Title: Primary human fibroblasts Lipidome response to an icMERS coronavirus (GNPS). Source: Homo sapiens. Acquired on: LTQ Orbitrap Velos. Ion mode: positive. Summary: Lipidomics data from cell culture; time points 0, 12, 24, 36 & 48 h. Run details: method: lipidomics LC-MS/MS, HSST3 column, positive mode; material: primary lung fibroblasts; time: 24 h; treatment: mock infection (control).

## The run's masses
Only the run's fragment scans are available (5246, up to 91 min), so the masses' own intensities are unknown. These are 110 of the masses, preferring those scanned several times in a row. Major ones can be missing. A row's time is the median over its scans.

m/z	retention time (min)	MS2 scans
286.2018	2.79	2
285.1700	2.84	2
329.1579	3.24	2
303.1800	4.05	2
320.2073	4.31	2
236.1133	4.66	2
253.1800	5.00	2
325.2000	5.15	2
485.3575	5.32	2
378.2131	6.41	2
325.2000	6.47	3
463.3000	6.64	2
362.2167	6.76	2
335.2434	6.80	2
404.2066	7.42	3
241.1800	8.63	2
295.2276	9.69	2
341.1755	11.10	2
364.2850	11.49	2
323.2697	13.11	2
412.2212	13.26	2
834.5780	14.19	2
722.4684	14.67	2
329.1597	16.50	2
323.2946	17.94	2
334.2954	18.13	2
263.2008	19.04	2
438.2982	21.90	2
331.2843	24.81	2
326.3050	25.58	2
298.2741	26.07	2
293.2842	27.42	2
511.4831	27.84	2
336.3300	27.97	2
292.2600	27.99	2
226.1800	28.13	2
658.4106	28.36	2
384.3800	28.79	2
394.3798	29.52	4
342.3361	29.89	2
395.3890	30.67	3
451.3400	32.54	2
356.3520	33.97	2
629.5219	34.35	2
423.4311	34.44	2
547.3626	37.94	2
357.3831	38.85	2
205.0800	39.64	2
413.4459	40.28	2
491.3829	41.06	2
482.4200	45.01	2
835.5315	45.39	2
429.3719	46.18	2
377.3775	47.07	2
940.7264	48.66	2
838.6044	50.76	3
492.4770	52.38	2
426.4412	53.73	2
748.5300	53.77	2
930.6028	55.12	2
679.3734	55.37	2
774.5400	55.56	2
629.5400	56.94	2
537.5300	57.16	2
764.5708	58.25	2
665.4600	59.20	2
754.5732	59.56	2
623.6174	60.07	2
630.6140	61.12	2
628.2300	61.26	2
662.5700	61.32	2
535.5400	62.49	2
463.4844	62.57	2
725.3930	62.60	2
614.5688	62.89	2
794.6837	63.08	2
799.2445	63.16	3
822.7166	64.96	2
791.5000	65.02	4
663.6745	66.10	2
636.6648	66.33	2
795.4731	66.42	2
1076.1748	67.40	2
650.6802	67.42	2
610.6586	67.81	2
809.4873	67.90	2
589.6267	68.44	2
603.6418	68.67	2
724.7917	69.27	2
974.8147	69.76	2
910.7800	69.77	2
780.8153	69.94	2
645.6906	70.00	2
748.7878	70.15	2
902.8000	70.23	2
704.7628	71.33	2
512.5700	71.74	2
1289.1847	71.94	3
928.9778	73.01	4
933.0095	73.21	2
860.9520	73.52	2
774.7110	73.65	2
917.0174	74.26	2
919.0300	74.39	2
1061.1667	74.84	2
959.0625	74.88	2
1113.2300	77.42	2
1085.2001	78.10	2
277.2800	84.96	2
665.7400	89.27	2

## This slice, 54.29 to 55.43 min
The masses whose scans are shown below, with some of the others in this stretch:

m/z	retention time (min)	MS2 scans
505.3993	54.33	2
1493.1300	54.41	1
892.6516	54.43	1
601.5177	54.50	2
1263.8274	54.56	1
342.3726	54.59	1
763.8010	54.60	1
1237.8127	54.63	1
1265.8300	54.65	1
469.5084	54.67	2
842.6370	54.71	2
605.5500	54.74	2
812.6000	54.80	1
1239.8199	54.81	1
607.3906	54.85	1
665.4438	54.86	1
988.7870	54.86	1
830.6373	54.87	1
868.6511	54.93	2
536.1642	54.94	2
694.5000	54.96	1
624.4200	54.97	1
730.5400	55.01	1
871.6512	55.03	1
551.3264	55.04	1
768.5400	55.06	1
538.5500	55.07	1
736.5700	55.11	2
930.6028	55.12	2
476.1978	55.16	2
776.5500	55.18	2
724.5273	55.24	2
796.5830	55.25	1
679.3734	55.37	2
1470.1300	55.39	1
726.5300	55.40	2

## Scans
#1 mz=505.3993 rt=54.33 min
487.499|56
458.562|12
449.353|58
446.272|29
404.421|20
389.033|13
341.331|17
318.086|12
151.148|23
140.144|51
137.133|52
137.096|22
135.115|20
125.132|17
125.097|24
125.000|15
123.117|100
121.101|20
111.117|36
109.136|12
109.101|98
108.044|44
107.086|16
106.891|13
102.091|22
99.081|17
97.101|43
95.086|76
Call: Tentative composition C30H53N2O4+. A better scan would help confirm this.

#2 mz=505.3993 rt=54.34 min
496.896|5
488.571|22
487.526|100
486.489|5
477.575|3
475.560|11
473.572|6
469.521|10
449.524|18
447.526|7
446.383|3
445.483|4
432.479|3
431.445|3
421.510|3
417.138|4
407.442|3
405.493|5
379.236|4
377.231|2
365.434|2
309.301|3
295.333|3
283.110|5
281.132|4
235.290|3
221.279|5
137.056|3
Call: Tentative composition C30H53N2O4+. A better scan would help confirm this.

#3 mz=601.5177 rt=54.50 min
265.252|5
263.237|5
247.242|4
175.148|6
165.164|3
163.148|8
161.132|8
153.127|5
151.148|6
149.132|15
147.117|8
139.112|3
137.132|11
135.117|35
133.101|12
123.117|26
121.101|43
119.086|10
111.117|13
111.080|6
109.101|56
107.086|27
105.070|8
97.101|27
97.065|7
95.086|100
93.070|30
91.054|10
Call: Assigned product ions: 121.101 C9H13+, 109.101 C8H13+, 95.086 C7H11+. C39H69O4+; most likely C39H70O5 as [M+H-H2O]+. No structure assigned.

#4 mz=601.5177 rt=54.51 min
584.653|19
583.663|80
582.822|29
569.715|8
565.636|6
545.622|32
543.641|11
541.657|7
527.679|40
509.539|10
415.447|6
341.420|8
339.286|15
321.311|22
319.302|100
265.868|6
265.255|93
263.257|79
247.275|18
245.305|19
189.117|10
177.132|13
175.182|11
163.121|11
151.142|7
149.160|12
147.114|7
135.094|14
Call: Tentative composition C39H69O4+.

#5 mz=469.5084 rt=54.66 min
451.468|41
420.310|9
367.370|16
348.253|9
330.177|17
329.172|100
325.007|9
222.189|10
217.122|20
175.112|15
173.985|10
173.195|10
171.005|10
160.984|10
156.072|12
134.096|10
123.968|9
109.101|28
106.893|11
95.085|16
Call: By mass alone: 109.101 C8H13+, 95.085 C7H11+. Formula: undetermined. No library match.

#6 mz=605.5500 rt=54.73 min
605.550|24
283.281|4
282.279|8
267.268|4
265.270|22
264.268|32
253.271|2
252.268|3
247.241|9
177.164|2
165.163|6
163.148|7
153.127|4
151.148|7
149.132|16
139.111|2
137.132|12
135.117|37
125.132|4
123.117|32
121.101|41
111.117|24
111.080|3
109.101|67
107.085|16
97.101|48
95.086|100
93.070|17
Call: Assigned ions: 109.101 C8H13+, 95.086 C7H11+. C39H73O4+; most likely C39H74O5 as [M+H-H2O]+. No structure assigned. Likely class: Glycerolipids.

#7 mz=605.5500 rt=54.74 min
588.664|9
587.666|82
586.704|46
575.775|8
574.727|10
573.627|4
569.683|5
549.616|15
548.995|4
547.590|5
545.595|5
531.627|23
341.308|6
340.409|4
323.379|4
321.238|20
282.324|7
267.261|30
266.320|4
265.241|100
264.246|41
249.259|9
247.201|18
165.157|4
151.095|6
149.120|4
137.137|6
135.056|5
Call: The ion is C39H73O4+. A better scan would help confirm this.

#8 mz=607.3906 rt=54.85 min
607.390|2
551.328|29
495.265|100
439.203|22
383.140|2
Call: Precursor loses C4H8 to 551.328. Fragments: 551.328 C34H48O4P+, 495.265 C30H40O4P+, 439.203 C26H32O4P+. C38H56O4P+; most likely C38H55O4P as [M+H]+. No structure assigned. Likely class: Organic phosphoric acids and derivatives.
Chance of each structure for C38H55O4P [M+H]+:
  CC(C)(C)c1ccc(OP(=O)(Oc2ccc(C(C)(C)C)cc2C(C)(C)C)Oc2ccc(C(C)(C)C)cc2C(C)(C)C)cc1 (in silico): 16%
  (2-tert-butylphenyl) bis(2,4-ditert-butylphenyl) phosphate, CC(C)(C)c1ccc(OP(=O)(Oc2ccccc2C(C)(C)C)Oc2ccc(C(C)(C)C)cc2C(C)(C)C)c(C(C)(C)C)c1: 4%
  not listed: 80%

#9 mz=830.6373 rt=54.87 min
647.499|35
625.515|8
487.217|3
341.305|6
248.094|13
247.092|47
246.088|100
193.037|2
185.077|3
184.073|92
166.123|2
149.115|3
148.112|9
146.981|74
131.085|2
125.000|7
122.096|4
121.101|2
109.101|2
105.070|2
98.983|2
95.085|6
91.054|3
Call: By mass alone: 148.112 C10H14N+, 95.085 C7H11+. Formula: undetermined. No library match.

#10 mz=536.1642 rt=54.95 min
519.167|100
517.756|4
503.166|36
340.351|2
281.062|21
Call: Reads as siloxane background ion. A better scan would help confirm this.

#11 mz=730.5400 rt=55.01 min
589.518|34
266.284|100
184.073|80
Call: Precursor loses C2H8NO4P to 589.518. Tentative composition C40H77NO8P+. Likely class: Glycerophospholipids. A better scan would help confirm this.

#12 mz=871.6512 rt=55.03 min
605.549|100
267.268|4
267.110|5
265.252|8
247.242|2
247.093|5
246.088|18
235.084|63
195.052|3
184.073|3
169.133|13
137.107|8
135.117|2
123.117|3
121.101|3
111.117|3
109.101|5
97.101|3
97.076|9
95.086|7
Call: By mass alone: 137.107 C8H13N2+, 109.101 C8H13+, 97.076 C5H9N2+, 95.086 C7H11+. Formula: undetermined. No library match.

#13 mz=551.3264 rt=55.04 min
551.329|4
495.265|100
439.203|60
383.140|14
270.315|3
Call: Precursor loses C4H8 to 495.265. Assigned product ions: 495.265 C30H40O4P+, 439.203 C26H32O4P+, 383.140 C22H24O4P+. C34H48O4P+; most likely C34H47O4P as [M+H]+. No structure assigned.
Chance of each structure for C34H47O4P [M+H]+:
  bis(2,4-ditert-butylphenyl) phenyl phosphate, CC(C)(C)c1ccc(OP(=O)(Oc2ccccc2)Oc2ccc(C(C)(C)C)cc2C(C)(C)C)c(C(C)(C)C)c1: 14%
  CC(C)(C)c1ccc(OP(=O)(Oc2ccc(C(C)(C)C)cc2)Oc2ccc(C(C)(C)C)cc2C(C)(C)C)cc1 (in silico): 3%
  not listed: 83%

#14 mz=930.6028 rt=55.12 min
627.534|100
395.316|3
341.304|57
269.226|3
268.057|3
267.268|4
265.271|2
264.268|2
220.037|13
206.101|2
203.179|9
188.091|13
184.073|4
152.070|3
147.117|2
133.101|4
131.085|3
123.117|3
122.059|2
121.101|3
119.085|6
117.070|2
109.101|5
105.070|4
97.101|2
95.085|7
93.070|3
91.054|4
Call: Assigned product ions: 627.534 C41H71O4+, 341.304 C21H41O3+. C49H89NO13P+; most likely C49H88NO13P as [M+H]+. No structure assigned. Likely class: Glycerophospholipids.
Chance of each structure for C49H88NO13P [M+H]+:
  CCCCCC=CCC=CCC=CCC=CCCCC(=O)OC(COC(=O)CCCCCCCCCCCCCCCCC)COP(=O)(O)OCCNCC1(O)OCC(O)C(O)C1O: 48%
  not listed: 52%

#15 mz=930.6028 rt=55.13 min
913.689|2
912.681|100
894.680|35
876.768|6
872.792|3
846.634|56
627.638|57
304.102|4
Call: The ion is C49H89NO13P+. A better scan would help confirm this. Some main peaks are unassigned, so the spectrum may be mixed.

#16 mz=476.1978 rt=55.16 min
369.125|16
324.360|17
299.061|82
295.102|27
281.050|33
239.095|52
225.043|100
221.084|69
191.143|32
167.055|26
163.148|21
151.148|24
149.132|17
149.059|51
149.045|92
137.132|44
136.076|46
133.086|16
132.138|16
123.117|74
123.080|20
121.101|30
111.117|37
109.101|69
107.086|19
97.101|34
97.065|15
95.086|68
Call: By mass alone: 137.132 C10H17+, 123.117 C9H15+, 111.117 C8H15+, 109.101 C8H13+, 95.086 C7H11+. Formula: undetermined. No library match.

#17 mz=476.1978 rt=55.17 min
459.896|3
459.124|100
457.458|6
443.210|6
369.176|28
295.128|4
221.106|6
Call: Reads as siloxane background ion. A better scan would help confirm this.

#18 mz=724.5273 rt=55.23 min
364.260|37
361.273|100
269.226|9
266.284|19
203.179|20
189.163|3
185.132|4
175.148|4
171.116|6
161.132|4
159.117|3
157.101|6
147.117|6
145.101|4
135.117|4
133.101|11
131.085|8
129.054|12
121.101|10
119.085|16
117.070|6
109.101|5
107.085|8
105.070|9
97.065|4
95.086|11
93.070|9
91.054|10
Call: Fragment formulas: 361.273 C23H37O3+, 266.284 C18H36N+, 203.179 C15H23+, 129.054 C6H9O3+, 119.085 C9H11+, 95.086 C7H11+. The ion is C41H75NO7P+. Likely class: Glycerophospholipids.

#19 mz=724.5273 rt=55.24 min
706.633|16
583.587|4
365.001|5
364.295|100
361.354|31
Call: Tentative composition C41H75NO7P+.

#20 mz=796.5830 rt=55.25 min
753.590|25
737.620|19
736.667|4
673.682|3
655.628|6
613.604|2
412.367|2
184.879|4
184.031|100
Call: C45H83NO8P+; most likely C45H82NO8P as [M+H]+. No structure assigned. A better scan would help confirm this.

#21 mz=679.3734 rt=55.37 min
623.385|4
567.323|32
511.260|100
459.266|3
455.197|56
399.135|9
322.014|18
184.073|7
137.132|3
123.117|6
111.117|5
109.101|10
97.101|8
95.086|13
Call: By mass alone: 123.117 C9H15+, 109.101 C8H13+, 97.101 C7H13+, 95.086 C7H11+. Formula: undetermined. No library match.

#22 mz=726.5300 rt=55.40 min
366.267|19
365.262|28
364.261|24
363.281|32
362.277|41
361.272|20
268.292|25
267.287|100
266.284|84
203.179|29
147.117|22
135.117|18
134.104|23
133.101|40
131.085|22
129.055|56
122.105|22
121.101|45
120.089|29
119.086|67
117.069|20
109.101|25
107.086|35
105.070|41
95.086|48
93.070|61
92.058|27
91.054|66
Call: By mass alone: 121.101 C9H13+, 119.086 C9H11+, 95.086 C7H11+, 93.070 C7H9+, 91.054 C7H7+. Formula: undetermined. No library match.

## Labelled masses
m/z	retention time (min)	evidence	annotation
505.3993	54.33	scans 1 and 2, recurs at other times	tentatively C30H53N2O4+ (perhaps background, or a peak's tail)
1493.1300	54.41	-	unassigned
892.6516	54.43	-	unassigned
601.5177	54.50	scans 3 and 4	probably C39H70O5 [M+H-H2O]+
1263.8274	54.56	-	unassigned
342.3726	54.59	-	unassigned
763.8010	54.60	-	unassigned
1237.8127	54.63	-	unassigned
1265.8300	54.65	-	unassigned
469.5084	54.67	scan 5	unassigned
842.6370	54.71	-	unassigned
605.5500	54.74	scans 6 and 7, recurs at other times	probably C39H74O5 [M+H-H2O]+ (perhaps background, or a peak's tail)
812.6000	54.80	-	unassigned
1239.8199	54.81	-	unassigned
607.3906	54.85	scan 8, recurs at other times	probably C38H55O4P [M+H]+ (perhaps background, or a peak's tail)
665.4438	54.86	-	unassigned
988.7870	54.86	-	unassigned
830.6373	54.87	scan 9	unassigned
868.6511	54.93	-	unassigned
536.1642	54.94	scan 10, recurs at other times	probably a siloxane background ion (perhaps background, or a peak's tail)
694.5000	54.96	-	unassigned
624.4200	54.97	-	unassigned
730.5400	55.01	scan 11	tentatively C40H77NO8P+
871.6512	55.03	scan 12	unassigned
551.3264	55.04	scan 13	probably C34H47O4P [M+H]+
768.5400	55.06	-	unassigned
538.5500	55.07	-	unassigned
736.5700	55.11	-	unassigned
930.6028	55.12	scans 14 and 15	probably C49H88NO13P [M+H]+
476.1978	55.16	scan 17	probably a siloxane background ion
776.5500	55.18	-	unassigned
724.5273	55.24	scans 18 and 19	C41H75NO7P+
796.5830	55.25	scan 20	probably C45H82NO8P [M+H]+
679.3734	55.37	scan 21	unassigned
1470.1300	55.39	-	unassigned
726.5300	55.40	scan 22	unassigned